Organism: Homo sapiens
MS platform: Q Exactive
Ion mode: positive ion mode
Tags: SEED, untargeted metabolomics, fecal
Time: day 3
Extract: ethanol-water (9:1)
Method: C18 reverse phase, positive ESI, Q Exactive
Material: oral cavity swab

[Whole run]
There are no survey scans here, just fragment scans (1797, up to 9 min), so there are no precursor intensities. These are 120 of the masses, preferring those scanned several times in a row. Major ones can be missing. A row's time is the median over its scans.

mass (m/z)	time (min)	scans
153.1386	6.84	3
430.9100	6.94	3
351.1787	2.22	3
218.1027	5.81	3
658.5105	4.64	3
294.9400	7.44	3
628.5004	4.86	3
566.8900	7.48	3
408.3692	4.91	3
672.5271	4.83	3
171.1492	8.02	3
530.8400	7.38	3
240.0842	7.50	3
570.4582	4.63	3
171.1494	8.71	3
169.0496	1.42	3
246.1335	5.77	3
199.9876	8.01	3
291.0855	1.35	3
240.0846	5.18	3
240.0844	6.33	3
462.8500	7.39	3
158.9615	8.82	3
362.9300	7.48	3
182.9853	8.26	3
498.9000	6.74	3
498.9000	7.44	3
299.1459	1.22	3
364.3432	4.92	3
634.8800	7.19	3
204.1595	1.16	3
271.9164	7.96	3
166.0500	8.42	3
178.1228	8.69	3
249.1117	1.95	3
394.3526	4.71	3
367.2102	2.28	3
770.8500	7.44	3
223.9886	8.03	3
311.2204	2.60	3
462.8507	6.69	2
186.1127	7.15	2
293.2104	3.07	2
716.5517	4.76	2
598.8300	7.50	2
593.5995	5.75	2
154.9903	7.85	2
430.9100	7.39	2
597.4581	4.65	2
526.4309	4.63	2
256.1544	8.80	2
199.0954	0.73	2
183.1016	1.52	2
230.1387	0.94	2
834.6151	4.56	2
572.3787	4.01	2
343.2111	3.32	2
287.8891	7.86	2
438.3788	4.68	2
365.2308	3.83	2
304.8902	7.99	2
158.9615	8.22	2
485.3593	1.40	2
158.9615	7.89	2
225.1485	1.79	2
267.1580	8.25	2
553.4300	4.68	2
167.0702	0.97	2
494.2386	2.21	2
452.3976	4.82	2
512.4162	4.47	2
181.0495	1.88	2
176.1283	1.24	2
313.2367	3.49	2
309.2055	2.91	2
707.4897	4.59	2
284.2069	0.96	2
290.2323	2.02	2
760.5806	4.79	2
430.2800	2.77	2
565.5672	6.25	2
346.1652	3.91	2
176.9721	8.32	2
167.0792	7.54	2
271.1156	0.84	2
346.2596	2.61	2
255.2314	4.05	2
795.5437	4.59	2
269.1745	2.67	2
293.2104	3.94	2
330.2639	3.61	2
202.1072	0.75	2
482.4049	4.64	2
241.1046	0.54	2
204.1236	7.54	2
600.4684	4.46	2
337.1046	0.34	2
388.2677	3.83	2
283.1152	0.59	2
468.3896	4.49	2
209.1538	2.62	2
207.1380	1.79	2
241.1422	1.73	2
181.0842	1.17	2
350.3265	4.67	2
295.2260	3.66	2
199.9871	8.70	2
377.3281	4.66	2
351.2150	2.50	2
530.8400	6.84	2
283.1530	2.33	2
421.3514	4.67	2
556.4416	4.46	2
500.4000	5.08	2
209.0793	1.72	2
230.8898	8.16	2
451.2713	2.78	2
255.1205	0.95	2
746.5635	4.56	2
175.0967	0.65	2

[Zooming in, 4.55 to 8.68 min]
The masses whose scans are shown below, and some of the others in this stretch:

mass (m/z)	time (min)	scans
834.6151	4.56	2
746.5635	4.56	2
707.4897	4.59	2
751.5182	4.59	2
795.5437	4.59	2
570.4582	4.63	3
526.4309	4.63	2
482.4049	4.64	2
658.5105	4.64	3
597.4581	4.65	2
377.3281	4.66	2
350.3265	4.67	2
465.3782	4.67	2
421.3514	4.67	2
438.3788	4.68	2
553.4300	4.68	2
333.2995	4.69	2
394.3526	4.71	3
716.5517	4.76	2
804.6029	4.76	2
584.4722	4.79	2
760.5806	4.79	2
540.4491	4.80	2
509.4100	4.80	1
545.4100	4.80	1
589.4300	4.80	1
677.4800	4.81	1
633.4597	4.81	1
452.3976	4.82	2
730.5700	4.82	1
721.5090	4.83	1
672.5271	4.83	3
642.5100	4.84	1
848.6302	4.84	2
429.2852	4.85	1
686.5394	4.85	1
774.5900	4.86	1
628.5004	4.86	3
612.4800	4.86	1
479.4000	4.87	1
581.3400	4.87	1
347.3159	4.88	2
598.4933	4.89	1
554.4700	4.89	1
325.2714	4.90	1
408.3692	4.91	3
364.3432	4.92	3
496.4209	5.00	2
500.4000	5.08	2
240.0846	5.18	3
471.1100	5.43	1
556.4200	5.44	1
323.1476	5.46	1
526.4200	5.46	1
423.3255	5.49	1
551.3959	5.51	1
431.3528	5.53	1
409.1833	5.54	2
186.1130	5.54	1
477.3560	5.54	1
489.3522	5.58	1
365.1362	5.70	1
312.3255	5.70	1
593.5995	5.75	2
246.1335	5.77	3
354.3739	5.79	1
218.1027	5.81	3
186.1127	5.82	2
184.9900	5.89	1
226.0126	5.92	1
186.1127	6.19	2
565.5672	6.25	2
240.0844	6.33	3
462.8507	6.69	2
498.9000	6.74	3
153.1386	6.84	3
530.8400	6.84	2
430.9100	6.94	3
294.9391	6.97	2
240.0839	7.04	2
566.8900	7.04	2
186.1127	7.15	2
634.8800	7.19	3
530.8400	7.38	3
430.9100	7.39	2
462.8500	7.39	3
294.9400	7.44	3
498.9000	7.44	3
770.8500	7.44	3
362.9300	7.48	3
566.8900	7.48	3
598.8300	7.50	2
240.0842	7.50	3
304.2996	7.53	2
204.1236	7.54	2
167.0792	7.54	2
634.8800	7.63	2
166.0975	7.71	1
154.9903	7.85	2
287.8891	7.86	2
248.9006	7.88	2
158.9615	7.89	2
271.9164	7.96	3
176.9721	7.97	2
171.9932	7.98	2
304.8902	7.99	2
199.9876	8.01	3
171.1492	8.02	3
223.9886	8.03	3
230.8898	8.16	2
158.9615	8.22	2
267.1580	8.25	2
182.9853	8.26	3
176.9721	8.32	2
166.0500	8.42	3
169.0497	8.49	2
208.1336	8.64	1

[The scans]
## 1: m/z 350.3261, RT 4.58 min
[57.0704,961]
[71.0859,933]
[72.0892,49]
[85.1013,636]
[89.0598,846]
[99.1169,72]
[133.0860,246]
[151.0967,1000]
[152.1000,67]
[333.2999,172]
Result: Tentatively 2-[2-(2-tridecoxyethoxy)ethoxy]ethanol, CCCCCCCCCCCCCOCCOCCOCCO or a related isomer (C19H40O4, [M+NH4]+). Estimated probability 0.59. Likely class: Organooxygen compounds.
Fragment ions: 57.0704: C4H9+; 71.0859: C5H11+; 85.1013: C6H13+; 99.1169: C7H15+; 151.0967: C6H15O4+; 333.2999: C19H41O4+ loss of NH3

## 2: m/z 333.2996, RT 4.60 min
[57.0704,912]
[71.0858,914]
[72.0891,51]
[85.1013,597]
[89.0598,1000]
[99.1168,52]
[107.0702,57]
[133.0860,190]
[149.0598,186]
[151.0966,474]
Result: Appears at about the same time as scan 1, and the two masses fit one molecule, C19H40O4, as [M+NH4]+ there and [M+H]+ here. The ion is then C19H41O4+.
Fragment ions: 57.0704: C4H9+; 71.0858: C5H11+; 85.1013: C6H13+; 99.1168: C7H15+; 107.0702: C4H11O3+; 151.0966: C6H15O4+

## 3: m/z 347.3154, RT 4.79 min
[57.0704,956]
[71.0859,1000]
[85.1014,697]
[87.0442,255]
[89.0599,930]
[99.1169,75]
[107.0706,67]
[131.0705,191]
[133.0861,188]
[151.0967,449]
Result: Tentatively 2-[2-(2-tetradecoxyethoxy)ethoxy]ethanol, CCCCCCCCCCCCCCOCCOCCOCCO or a related isomer (C20H42O4, [M+H]+). Estimated probability 0.70. Likely class: Organooxygen compounds.
Fragment ions: 57.0704: C4H9+; 71.0859: C5H11+; 85.1014: C6H13+; 87.0442: C4H7O2+; 99.1169: C7H15+; 107.0706: C4H11O3+; 131.0705: C6H11O3+; 151.0967: C6H15O4+

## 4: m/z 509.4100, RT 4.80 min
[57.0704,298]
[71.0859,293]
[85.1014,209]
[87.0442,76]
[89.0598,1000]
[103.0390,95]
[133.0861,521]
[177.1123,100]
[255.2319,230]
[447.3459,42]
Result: Small ions: 133.0861 C6H13O3+, 103.0390 C4H7O3+, 89.0598 C4H9O2+, 87.0442 C4H7O2+, 85.1014 C6H13+, 71.0859 C5H11+, 57.0704 C4H9+. Commonly read as 133.0861 (polyethylene glycol unit), 89.0598 (polyethylene glycol unit), though other structures fit.

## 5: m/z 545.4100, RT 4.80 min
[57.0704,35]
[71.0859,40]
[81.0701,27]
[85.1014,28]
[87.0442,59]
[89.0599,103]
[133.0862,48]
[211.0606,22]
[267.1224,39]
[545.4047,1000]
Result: Small ions: 133.0862 C6H13O3+, 89.0599 C4H9O2+, 87.0442 C4H7O2+, 85.1014 C6H13+, 81.0701 C6H9+, 71.0859 C5H11+, 57.0704 C4H9+. Commonly read as 133.0862 (polyethylene glycol unit), 89.0599 (polyethylene glycol unit), though other structures fit.

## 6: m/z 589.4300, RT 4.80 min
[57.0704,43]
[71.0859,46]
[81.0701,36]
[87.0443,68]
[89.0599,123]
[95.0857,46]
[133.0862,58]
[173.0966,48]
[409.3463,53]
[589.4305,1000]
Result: Ranked ion formulas (unconfirmed): C32H61O9+ 0.67. Top candidate: [M+H]+ of C32H60O9. Under C32H61O9+: assigned product ions: 409.3463 C29H45O+, 173.0966 C12H13O+, 95.0857 C7H11+, 87.0443 C4H7O2+, 81.0701 C6H9+, 71.0859 C5H11+, 57.0704 C4H9+.

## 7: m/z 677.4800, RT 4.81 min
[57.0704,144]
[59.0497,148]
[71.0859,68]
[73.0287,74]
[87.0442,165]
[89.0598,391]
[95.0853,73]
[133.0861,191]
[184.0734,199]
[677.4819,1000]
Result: Small ions: 133.0861 C6H13O3+, 95.0853 C7H11+, 89.0598 C4H9O2+, 87.0442 C4H7O2+, 73.0287 C3H5O2+, 71.0859 C5H11+, 59.0497 C3H7O+, 57.0704 C4H9+. Commonly read as 133.0861 (polyethylene glycol unit), 89.0598 (polyethylene glycol unit), though other structures fit.

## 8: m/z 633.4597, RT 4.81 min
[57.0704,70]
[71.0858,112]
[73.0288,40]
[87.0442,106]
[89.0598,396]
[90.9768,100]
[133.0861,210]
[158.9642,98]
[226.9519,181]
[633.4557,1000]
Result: Small ions: 133.0861 C6H13O3+, 89.0598 C4H9O2+, 87.0442 C4H7O2+, 73.0288 C3H5O2+, 71.0858 C5H11+, 57.0704 C4H9+. Commonly read as 133.0861 (polyethylene glycol unit), 89.0598 (polyethylene glycol unit), though other structures fit.

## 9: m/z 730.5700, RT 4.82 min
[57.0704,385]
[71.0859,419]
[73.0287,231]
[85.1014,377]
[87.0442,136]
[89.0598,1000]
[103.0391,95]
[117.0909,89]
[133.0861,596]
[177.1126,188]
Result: Tentatively CCCCCCCCCCCCCCCOCCOCCOCCOCCOCCOCCOCCOCCOCCOCCOCCO or a related isomer (C37H76O12, [M+NH4]+). Estimated probability 0.51.
Fragment ions: 57.0704: C4H9+; 71.0859: C5H11+; 73.0287: C3H5O2+; 85.1014: C6H13+; 87.0442: C4H7O2+; 89.0598: C4H9O2+; 103.0391: C4H7O3+; 117.0909: C6H13O2+; 133.0861: C6H13O3+; 177.1126: C8H17O4+

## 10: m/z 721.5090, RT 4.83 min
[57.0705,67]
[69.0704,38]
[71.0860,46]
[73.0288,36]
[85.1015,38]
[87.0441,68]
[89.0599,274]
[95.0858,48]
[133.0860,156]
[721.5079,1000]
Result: Ion formula probably C36H74NaO12+. This ion alone may not settle the call. Estimated probability 0.60.
Fragment ions: 57.0705: C4H9+; 69.0704: C5H9+; 71.0860: C5H11+; 73.0288: C3H5O2+; 85.1015: C6H13+; 87.0441: C4H7O2+; 89.0599: C4H9O2+; 95.0858: C7H11+; 133.0860: C6H13O3+; 721.5079: precursor

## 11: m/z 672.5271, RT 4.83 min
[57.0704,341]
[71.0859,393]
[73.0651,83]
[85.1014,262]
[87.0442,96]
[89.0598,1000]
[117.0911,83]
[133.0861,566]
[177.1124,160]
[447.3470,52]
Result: Tentatively CCCCCCCCCCCCCCOCCOCCOCCOCCOCCOCCOCCOCCOCCOCCO or a related isomer (C34H70O11, [M+NH4]+). Estimated probability 0.59. Likely class: Organooxygen compounds.
Fragment ions: 57.0704: C4H9+; 71.0859: C5H11+; 73.0651: C4H9O+; 85.1014: C6H13+; 87.0442: C4H7O2+; 89.0598: C4H9O2+; 117.0911: C6H13O2+; 133.0861: C6H13O3+; 177.1124: C8H17O4+

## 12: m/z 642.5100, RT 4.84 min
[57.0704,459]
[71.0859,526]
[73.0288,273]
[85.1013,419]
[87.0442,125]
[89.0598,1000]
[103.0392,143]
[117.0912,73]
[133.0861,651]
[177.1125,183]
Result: Ion formula probably C40H68NO5+. Estimated probability 0.56.
Fragment ions: 57.0704: C4H9+; 71.0859: C5H11+; 73.0288: C3H5O2+; 85.1013: C6H13+; 87.0442: C4H7O2+; 103.0392: C4H7O3+; 117.0912: C6H13O2+

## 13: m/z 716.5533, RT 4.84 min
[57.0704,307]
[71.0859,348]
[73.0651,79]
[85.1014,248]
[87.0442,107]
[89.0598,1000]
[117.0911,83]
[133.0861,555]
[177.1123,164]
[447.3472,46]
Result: Tentatively CCCCCCCCCCCCCCOCCOCCOCCOCCOCCOCCOCCOCCOCCOCCOCCO or a related isomer (C36H74O12, [M+NH4]+). Estimated probability 0.56. Likely class: Organooxygen compounds.
Fragment ions: 57.0704: C4H9+; 71.0859: C5H11+; 73.0651: C4H9O+; 85.1014: C6H13+; 87.0442: C4H7O2+; 89.0598: C4H9O2+; 117.0911: C6H13O2+; 133.0861: C6H13O3+; 177.1123: C8H17O4+

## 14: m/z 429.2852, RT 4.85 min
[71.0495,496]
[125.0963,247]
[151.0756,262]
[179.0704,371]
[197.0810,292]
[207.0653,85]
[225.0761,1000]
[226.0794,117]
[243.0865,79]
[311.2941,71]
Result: C23H41O7+; most likely C23H40O7 as [M+H]+. No structure assigned. Estimated probability 0.89.
Fragment ions: 71.0495: C4H7O+; 125.0963: C8H13O+; 151.0756: C9H11O2+; 179.0704: C10H11O3+; 197.0810: C10H13O4+; 207.0653: C11H11O4+; 225.0761: C11H13O5+; 243.0865: C11H15O6+; 311.2941: C20H39O2+

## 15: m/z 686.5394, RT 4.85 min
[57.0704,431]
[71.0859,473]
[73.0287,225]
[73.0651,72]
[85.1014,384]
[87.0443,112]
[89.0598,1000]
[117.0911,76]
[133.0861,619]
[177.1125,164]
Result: Tentatively CCCCCCCCCCCCCCCOCCOCCOCCOCCOCCOCCOCCOCCOCCOCCO or a related isomer (C35H72O11, [M+NH4]+). Estimated probability 0.53. Likely class: Organooxygen compounds.
Fragment ions: 57.0704: C4H9+; 71.0859: C5H11+; 73.0287: C3H5O2+; 73.0651: C4H9O+; 85.1014: C6H13+; 87.0443: C4H7O2+; 89.0598: C4H9O2+; 117.0911: C6H13O2+; 133.0861: C6H13O3+; 177.1125: C8H17O4+
Possible structures for C35H72O11 [M+NH4]+ (probability): CCCCCCCCCCCCCCCOCCOCCOCCOCCOCCOCCOCCOCCOCCOCCO, p=40%; not listed, p=60%

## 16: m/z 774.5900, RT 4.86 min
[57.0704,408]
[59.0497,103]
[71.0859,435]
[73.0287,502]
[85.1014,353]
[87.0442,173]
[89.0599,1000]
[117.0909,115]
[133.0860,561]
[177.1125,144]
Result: C39H84NO13+; most likely C39H80O13 as [M+NH4]+. No structure assigned. Estimated probability 0.79.
Fragment ions: 57.0704: C4H9+; 59.0497: C3H7O+; 71.0859: C5H11+; 73.0287: C3H5O2+; 85.1014: C6H13+; 87.0442: C4H7O2+; 89.0599: C4H9O2+; 117.0909: C6H13O2+; 133.0860: C6H13O3+; 177.1125: C8H17O4+
Possible structures for C39H80O13 [M+NH4]+ (probability): CCCCCCCCCCCCCCCOCCOCCOCCOCCOCCOCCOCCOCCOCCOCCOCCOCCO, p=8%; CCCCCCCCCCCCCOCC(C)OCC(C)OCCOCCOCCOCCOCCOCCOCCOCCOCCOCCO (in silico), p=3%; CCCCCCCCCCCCOCC(C)OCC(C)OCC(C)OCCOCCOCCOCCOCCOCCOCCOCCOCCO (in silico), p=3%; not listed, p=86%

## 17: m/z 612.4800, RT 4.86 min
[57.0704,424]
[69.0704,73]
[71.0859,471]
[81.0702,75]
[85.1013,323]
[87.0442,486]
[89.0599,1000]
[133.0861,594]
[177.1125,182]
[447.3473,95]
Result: Small ions: 133.0861 C6H13O3+, 89.0599 C4H9O2+, 87.0442 C4H7O2+, 85.1013 C6H13+, 81.0702 C6H9+, 71.0859 C5H11+, 69.0704 C5H9+, 57.0704 C4H9+. Commonly read as 133.0861 (polyethylene glycol unit), 89.0599 (polyethylene glycol unit), though other structures fit.

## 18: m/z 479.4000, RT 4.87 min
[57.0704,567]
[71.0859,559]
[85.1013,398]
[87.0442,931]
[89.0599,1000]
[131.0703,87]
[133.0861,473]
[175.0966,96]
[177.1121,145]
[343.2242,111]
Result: Small ions: 133.0861 C6H13O3+, 131.0703 C6H11O3+, 89.0599 C4H9O2+, 87.0442 C4H7O2+, 85.1013 C6H13+, 71.0859 C5H11+, 57.0704 C4H9+. Commonly read as 133.0861 (polyethylene glycol unit), 89.0599 (polyethylene glycol unit), though other structures fit.

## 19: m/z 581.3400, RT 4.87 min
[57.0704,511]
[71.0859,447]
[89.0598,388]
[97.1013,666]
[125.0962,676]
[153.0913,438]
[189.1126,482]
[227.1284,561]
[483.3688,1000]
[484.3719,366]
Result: Small ions: 125.0962 C8H13O+, 97.1013 C7H13+, 89.0598 C4H9O2+, 71.0859 C5H11+, 57.0704 C4H9+. Commonly read as 89.0598 (polyethylene glycol unit), though other structures fit.

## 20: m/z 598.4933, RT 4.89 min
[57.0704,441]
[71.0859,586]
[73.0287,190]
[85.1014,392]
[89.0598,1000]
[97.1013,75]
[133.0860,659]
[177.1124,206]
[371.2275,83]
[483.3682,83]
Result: Small ions: 133.0860 C6H13O3+, 97.1013 C7H13+, 89.0598 C4H9O2+, 85.1014 C6H13+, 73.0287 C3H5O2+, 71.0859 C5H11+, 57.0704 C4H9+. Commonly read as 133.0860 (polyethylene glycol unit), 89.0598 (polyethylene glycol unit), though other structures fit.

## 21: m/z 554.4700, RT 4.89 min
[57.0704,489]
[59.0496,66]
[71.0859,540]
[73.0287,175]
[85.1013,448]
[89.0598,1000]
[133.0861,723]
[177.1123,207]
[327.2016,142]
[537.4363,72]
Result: Small ions: 133.0861 C6H13O3+, 89.0598 C4H9O2+, 85.1013 C6H13+, 73.0287 C3H5O2+, 71.0859 C5H11+, 59.0496 C3H7O+, 57.0704 C4H9+. Commonly read as 133.0861 (polyethylene glycol unit), 89.0598 (polyethylene glycol unit), though other structures fit.

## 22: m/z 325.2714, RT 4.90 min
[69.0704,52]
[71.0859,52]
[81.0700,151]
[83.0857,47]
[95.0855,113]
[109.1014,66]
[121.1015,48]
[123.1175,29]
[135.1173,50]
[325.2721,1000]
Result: Tentatively 2-(2-tetradecoxyethoxy)ethanol, CCCCCCCCCCCCCCOCCOCCO or a related isomer (C18H38O3, [M+Na]+). This ion alone may not settle the call. Estimated probability 0.52.
Fragment ions: 69.0704: C5H9+; 71.0859: C5H11+; 81.0700: C6H9+; 83.0857: C6H11+; 95.0855: C7H11+; 109.1014: C8H13+; 121.1015: C9H13+; 123.1175: C9H15+; 135.1173: C10H15+; 325.2721: precursor

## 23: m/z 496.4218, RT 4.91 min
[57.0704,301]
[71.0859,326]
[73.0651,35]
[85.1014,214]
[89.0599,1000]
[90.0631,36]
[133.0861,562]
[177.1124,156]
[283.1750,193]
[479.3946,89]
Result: Tentatively 3,6,9,12,15,18-Hexaoxadotriacontan-1-ol, CCCCCCCCCCCCCCOCCOCCOCCOCCOCCOCCO or a related isomer (C26H54O7, [M+NH4]+). Estimated probability 0.58.
Fragment ions: 57.0704: C4H9+; 71.0859: C5H11+; 85.1014: C6H13+; 283.1750: C12H27O7+; 479.3946: C26H55O7+ loss of NH3

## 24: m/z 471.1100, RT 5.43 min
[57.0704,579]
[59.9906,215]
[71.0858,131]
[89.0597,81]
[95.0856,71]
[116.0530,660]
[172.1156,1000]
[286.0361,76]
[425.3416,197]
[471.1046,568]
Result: Small ions: 95.0856 C7H11+, 89.0597 C4H9O2+, 71.0858 C5H11+, 57.0704 C4H9+. Ranked ion formulas (unconfirmed): C16H27N2O10S2+ 0.20.

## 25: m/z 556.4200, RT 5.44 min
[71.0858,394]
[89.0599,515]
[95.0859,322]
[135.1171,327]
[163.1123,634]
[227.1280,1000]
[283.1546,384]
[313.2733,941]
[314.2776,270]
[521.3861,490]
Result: Composition C31H58NO7+; not identified further. Estimated probability 0.97. Likely class: Glycerolipids. A better scan would help confirm this.
Fragment ions: 71.0858: C5H11+; 95.0859: C7H11+; 135.1171: C10H15+; 163.1123: C11H15O+; 227.1280: C12H19O4+; 283.1546: C15H23O5+; 313.2733: C19H37O3+; 521.3861: C31H53O6+ loss of H2O + NH3

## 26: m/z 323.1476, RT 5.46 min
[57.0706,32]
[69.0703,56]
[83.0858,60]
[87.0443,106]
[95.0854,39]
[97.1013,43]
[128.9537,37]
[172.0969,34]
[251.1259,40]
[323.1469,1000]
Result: Ion formula probably C15H24NaO6+. A better scan would help confirm this. Estimated probability 0.74.
Fragment ions: 57.0706: C4H9+; 69.0703: C5H9+; 83.0858: C6H11+; 87.0443: C4H7O2+; 95.0854: C7H11+; 97.1013: C7H13+; 251.1259: C12H20NaO4+ loss of C3H4O2; 323.1469: precursor

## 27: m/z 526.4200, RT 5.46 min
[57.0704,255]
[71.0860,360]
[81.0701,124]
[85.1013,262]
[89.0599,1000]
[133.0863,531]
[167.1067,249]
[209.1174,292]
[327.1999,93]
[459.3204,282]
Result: Small ions: 133.0863 C6H13O3+, 89.0599 C4H9O2+, 85.1013 C6H13+, 81.0701 C6H9+, 71.0860 C5H11+, 57.0704 C4H9+. Commonly read as 133.0863 (polyethylene glycol unit), 89.0599 (polyethylene glycol unit), though other structures fit.

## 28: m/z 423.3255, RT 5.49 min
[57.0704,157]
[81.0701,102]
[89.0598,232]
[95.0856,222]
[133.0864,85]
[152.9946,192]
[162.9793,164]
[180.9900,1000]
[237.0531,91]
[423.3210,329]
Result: Ion formula probably C29H43O2+. This ion alone may not settle the call.

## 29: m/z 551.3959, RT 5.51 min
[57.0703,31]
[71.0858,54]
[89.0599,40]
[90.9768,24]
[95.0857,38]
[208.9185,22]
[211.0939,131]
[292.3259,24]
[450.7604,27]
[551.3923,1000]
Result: Small ions: 95.0857 C7H11+, 89.0599 C4H9O2+, 71.0858 C5H11+, 57.0703 C4H9+. Commonly read as 89.0599 (polyethylene glycol unit), though other structures fit.

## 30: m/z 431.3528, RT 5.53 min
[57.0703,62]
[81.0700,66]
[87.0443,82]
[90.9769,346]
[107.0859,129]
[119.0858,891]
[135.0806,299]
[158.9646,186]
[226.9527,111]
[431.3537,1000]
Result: Ion formula probably C28H47O3+. Estimated probability 0.50.
Fragment ions: 57.0703: C4H9+; 81.0700: C6H9+; 87.0443: C4H7O2+; 107.0859: C8H11+; 119.0858: C9H11+; 135.0806: C9H11O+; 431.3537: precursor

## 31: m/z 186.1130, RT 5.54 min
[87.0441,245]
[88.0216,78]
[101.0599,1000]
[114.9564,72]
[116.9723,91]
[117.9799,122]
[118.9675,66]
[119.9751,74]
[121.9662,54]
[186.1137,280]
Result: Ion formula probably C9H16NO3+. Estimated probability 0.63.
Fragment ions: 87.0441: C4H7O2+ loss of C5H9NO; 101.0599: C5H9O2+ loss of C4H7NO; 186.1137: precursor

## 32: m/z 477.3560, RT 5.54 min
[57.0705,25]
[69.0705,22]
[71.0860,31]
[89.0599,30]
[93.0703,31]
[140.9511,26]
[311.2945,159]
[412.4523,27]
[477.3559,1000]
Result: Ion formula probably C27H50NaO5+. A better scan would help confirm this. Estimated probability 0.90.
Fragment ions: 57.0705: C4H9+; 69.0705: C5H9+; 71.0860: C5H11+; 93.0703: C7H9+; 311.2945: C20H39O2+; 477.3559: precursor

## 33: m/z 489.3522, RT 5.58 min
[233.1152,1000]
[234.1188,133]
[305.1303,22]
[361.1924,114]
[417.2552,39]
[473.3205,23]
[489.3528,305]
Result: C28H50NaO5+; most likely C28H50O5 as [M+Na]+. No structure assigned. Estimated probability 0.90.
Fragment ions: 233.1152: C12H18NaO3+; 489.3528: precursor

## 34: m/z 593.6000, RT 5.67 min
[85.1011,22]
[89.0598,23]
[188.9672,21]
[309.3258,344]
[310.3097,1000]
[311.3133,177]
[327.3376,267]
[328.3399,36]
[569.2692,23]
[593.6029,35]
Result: [M+H]+ of C38H76N2O2; probably CCCCCCCCCCCCCCCCCC(=O)NCCNC(=O)CCCCCCCCCCCCCCCCC or a near isomer. Estimated probability 0.75. Likely class: Fatty Acyls.
Fragment ions: 309.3258: C20H41N2+; 310.3097: C20H40NO+; 327.3376: C20H43N2O+; 593.6029: precursor

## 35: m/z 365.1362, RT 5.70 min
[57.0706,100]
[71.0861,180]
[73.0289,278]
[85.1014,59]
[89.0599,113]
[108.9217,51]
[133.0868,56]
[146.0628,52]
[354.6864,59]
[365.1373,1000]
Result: [M+Na]+ of C20H22O5; best candidate, uncertain: Di(propylene glycol) dibenzoate, CC(COCC(C)OC(=O)c1ccccc1)OC(=O)c1ccccc1. Estimated probability 0.55. Likely class: Benzene and substituted derivatives. This ion alone may not settle the call.
Fragment ions: 57.0706: C4H9+; 71.0861: C5H11+; 73.0289: C3H5O2+; 85.1014: C6H13+; 365.1373: precursor

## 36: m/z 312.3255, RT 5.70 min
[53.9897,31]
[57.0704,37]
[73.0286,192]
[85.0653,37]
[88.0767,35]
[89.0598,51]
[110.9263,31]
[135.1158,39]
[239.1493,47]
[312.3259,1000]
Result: Composition C20H42NO+; not identified further. A better scan would help confirm this.

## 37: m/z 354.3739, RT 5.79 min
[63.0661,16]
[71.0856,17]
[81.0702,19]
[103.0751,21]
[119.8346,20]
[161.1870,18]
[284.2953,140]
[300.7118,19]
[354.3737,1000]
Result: Ion formula probably C23H48NO+. Estimated probability 0.64.
Fragment ions: 71.0856: C5H11+; 81.0702: C6H9+; 284.2953: C18H38NO+ loss of C5H10; 354.3737: precursor
Possible structures for C23H47NO [M+H]+ (probability): N-pentan-3-yloctadecanamide, CCCCCCCCCCCCCCCCCC(=O)NC(CC)CC, p=11%; not listed, p=89%

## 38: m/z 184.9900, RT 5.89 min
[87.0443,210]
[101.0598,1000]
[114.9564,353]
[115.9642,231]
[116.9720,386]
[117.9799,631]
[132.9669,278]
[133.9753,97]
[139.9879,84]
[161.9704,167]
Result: Reads as inorganic or metal-containing ion. Estimated probability 0.80.

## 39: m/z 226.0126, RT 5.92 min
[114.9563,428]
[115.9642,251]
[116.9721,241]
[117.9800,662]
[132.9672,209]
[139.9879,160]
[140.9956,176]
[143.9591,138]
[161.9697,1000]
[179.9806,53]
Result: Reads as inorganic or metal-containing ion. Estimated probability 0.80.

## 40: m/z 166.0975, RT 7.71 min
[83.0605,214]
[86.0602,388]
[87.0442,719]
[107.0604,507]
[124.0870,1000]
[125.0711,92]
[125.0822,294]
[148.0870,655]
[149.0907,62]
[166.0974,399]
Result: C8H12N3O+; most likely C8H11N3O as [M+H]+. No structure assigned. Estimated probability 0.93.
Fragment ions: 83.0605: C4H7N2+ loss of C4H5NO; 86.0602: C4H8NO+ loss of C4H4N2; 107.0604: C6H7N2+ loss of C2H5NO; 124.0870: C6H10N3+ loss of C2H2O; 125.0711: C6H9N2O+ loss of C2H3N; 148.0870: C8H10N3+ loss of H2O; 166.0974: precursor
Possible structures for C8H11N3O [M+H]+ (probability): N-(2,5-dimethylpyrimidin-4-yl)acetamide, CC(=O)Nc1nc(C)ncc1C (in silico), p=7%; N-(4,6-dimethylpyrimidin-2-yl)acetamide, CC(=O)Nc1nc(C)cc(C)n1, p=5%; not listed, p=88%

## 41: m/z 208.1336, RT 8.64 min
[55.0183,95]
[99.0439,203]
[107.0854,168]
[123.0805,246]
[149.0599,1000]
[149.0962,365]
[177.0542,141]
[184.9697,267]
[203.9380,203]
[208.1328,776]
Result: Composition C12H18NO2+; not identified further. Estimated probability 1.00.
Fragment ions: 55.0183: C3H3O+; 99.0439: C5H7O2+; 107.0854: C8H11+; 123.0805: C8H11O+ loss of C4H7NO; 149.0599: C9H9O2+ loss of C3H9N; 149.0962: C10H13O+ loss of C2H5NO; 208.1328: precursor

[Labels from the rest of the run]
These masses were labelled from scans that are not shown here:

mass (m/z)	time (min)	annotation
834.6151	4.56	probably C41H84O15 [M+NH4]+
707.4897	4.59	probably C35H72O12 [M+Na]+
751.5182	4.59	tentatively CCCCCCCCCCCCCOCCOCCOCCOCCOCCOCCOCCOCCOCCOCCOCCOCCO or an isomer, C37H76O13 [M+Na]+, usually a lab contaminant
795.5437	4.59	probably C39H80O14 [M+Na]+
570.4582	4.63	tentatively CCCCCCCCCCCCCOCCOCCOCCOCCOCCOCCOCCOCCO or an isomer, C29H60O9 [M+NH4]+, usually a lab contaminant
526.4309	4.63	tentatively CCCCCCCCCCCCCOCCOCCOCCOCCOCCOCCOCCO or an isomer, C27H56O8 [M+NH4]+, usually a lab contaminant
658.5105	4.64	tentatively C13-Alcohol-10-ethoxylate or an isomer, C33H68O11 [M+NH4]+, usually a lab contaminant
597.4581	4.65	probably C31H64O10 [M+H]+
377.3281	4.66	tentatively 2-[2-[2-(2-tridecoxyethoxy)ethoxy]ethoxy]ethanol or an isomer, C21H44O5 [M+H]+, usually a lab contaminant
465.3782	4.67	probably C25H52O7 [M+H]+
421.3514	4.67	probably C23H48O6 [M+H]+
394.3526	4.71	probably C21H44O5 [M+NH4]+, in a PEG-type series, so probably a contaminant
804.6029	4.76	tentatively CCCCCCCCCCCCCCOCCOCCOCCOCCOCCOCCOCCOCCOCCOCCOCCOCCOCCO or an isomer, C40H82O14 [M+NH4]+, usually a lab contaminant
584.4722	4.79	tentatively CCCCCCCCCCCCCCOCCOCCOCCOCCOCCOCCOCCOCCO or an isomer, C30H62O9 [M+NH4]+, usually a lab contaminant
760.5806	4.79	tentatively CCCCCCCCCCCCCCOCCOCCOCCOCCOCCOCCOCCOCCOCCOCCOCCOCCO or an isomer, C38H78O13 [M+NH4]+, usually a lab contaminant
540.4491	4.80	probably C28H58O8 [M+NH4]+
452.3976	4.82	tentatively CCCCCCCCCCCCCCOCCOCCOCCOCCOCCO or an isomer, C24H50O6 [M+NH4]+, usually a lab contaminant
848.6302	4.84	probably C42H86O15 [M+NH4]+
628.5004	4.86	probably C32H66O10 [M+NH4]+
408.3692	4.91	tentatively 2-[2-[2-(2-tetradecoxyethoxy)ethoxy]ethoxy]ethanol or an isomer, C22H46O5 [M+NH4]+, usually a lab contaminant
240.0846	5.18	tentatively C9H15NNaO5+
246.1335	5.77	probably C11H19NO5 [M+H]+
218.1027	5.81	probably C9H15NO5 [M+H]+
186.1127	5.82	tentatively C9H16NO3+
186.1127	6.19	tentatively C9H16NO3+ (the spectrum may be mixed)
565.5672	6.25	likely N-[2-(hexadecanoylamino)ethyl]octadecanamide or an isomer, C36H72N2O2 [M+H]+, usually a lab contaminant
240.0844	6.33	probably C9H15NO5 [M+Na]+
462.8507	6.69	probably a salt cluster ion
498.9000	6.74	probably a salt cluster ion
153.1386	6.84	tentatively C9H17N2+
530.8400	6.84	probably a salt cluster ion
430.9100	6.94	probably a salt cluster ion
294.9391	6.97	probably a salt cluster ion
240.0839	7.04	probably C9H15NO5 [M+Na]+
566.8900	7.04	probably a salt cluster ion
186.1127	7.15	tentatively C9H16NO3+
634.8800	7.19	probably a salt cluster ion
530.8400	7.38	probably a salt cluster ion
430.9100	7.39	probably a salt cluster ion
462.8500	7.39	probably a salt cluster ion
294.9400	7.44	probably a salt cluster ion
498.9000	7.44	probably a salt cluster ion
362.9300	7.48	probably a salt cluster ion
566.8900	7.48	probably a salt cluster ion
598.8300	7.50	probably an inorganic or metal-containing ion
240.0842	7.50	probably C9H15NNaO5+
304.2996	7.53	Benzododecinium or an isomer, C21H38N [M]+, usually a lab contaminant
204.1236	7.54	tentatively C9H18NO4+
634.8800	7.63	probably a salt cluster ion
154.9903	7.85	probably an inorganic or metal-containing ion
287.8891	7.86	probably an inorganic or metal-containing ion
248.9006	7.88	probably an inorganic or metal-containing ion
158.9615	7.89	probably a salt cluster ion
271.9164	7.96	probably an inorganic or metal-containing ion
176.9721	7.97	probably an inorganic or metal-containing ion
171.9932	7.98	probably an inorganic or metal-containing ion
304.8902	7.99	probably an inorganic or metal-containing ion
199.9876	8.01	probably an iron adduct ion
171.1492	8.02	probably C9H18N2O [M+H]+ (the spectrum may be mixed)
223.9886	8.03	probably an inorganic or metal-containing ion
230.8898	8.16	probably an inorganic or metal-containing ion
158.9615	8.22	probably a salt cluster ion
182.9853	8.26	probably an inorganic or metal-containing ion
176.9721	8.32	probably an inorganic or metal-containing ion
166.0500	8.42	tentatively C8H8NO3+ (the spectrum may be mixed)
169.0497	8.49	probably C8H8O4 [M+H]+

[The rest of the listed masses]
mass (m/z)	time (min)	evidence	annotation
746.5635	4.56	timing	probably [M+NH4]+ of the molecule that gives 751.5182 (C37H76O13), usually a lab contaminant
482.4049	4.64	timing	probably [M+NH4]+ of the molecule that gives 465.3782 (C25H52O7)
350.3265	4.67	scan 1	tentatively 2-[2-(2-tridecoxyethoxy)ethoxy]ethanol or an isomer, C19H40O4 [M+NH4]+, usually a lab contaminant
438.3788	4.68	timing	probably [M+NH4]+ of the molecule that gives 421.3514 (C23H48O6)
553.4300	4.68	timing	probably [M+H]+ of the molecule that gives 570.4582 (tentatively CCCCCCCCCCCCCOCCOCCOCCOCCOCCOCCOCCOCCO or an isomer), usually a lab contaminant
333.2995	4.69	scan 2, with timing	probably [M+H]+ of the molecule that gives 350.3265 (tentatively 2-[2-(2-tridecoxyethoxy)ethoxy]ethanol or an isomer), usually a lab contaminant
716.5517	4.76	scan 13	tentatively CCCCCCCCCCCCCCOCCOCCOCCOCCOCCOCCOCCOCCOCCOCCOCCO or an isomer, C36H74O12 [M+NH4]+, usually a lab contaminant
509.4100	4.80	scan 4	unknown
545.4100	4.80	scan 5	unknown
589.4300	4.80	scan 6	unknown
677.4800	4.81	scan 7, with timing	probably [M+Na]+ of the molecule that gives 672.5271 (C34H70O11), usually a lab contaminant
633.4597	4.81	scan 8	unknown
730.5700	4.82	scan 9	tentatively CCCCCCCCCCCCCCCOCCOCCOCCOCCOCCOCCOCCOCCOCCOCCOCCO or an isomer, C37H76O12 [M+NH4]+, usually a lab contaminant
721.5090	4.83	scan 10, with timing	probably [M+Na]+ of the molecule that gives 716.5517 (C36H74O12), usually a lab contaminant
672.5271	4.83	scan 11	tentatively CCCCCCCCCCCCCCOCCOCCOCCOCCOCCOCCOCCOCCOCCOCCO or an isomer, C34H70O11 [M+NH4]+, usually a lab contaminant
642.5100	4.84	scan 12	tentatively C40H68NO5+
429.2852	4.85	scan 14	probably C23H40O7 [M+H]+
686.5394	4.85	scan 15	tentatively CCCCCCCCCCCCCCCOCCOCCOCCOCCOCCOCCOCCOCCOCCOCCO or an isomer, C35H72O11 [M+NH4]+, usually a lab contaminant
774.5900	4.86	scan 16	probably C39H80O13 [M+NH4]+
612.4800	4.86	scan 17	unknown
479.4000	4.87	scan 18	unknown
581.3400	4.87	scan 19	unknown
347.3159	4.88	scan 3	tentatively 2-[2-(2-tetradecoxyethoxy)ethoxy]ethanol or an isomer, C20H42O4 [M+H]+, usually a lab contaminant
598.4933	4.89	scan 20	unknown
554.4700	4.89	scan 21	unknown
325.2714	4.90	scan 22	tentatively 2-(2-tetradecoxyethoxy)ethanol or an isomer, C18H38O3 [M+Na]+, usually a lab contaminant
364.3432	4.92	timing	probably [M+NH4]+ of the molecule that gives 347.3159 (tentatively 2-[2-(2-tetradecoxyethoxy)ethoxy]ethanol or an isomer), usually a lab contaminant
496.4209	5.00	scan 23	tentatively 3,6,9,12,15,18-Hexaoxadotriacontan-1-ol or an isomer, C26H54O7 [M+NH4]+, usually a lab contaminant
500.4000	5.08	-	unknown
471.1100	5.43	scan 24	unknown
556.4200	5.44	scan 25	probably C31H58NO7+
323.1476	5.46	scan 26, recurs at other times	tentatively C15H24NaO6+ (perhaps background, or a peak's tail)
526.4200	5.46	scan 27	unknown
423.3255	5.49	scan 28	tentatively C29H43O2+
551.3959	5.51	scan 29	unknown
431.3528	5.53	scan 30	tentatively C28H47O3+
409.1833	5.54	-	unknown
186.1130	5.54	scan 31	tentatively C9H16NO3+
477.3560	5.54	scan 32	tentatively C27H50NaO5+
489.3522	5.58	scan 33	probably C28H50O5 [M+Na]+
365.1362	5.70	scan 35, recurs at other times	tentatively Di(propylene glycol) dibenzoate, C20H22O5 [M+Na]+, usually a lab contaminant (perhaps background, or a peak's tail)
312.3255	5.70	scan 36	probably C20H42NO+
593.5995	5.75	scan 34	likely CCCCCCCCCCCCCCCCCC(=O)NCCNC(=O)CCCCCCCCCCCCCCCCC or an isomer, C38H76N2O2 [M+H]+, usually a lab contaminant
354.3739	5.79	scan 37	tentatively C23H48NO+
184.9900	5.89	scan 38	probably an inorganic or metal-containing ion
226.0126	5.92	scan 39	probably an inorganic or metal-containing ion
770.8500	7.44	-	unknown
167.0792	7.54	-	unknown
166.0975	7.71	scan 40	probably C8H11N3O [M+H]+
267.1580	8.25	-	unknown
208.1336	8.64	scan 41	C12H18NO2+

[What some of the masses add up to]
- At 4.59 min, 2 masses probably come from one molecule, tentatively CCCCCCCCCCCCCOCCOCCOCCOCCOCCOCCOCCOCCOCCOCCOCCOCCO or an isomer (C37H76O13), usually a lab contaminant: 751.5182 [M+Na]+ and 746.5635 [M+NH4]+.
- At 4.63 min, 2 masses probably come from one molecule, tentatively CCCCCCCCCCCCCOCCOCCOCCOCCOCCOCCOCCOCCO or an isomer (C29H60O9), usually a lab contaminant: 570.4582 [M+NH4]+ and 553.4300 [M+H]+.
- At 4.67 min, 2 masses probably come from one molecule, tentatively 2-[2-(2-tridecoxyethoxy)ethoxy]ethanol or an isomer (C19H40O4), usually a lab contaminant: 350.3265 [M+NH4]+ and 333.2995 [M+H]+.
- At 4.67 min, 2 masses probably come from one molecule, C25H52O7: 465.3782 [M+H]+ and 482.4049 [M+NH4]+.
- At 4.67 min, 2 masses probably come from one molecule, C23H48O6: 421.3514 [M+H]+ and 438.3788 [M+NH4]+.
- At 4.76 min, 2 masses probably come from one molecule, tentatively CCCCCCCCCCCCCCOCCOCCOCCOCCOCCOCCOCCOCCOCCOCCOCCO or an isomer (C36H74O12), usually a lab contaminant: 716.5517 [M+NH4]+ and 721.5090 [M+Na]+.
- At 4.83 min, 2 masses probably come from one molecule, tentatively CCCCCCCCCCCCCCOCCOCCOCCOCCOCCOCCOCCOCCOCCOCCO or an isomer (C34H70O11), usually a lab contaminant: 672.5271 [M+NH4]+ and 677.4800 [M+Na]+.
- At 4.88 min, 2 masses probably come from one molecule, tentatively 2-[2-(2-tetradecoxyethoxy)ethoxy]ethanol or an isomer (C20H42O4), usually a lab contaminant: 347.3159 [M+H]+ and 364.3432 [M+NH4]+.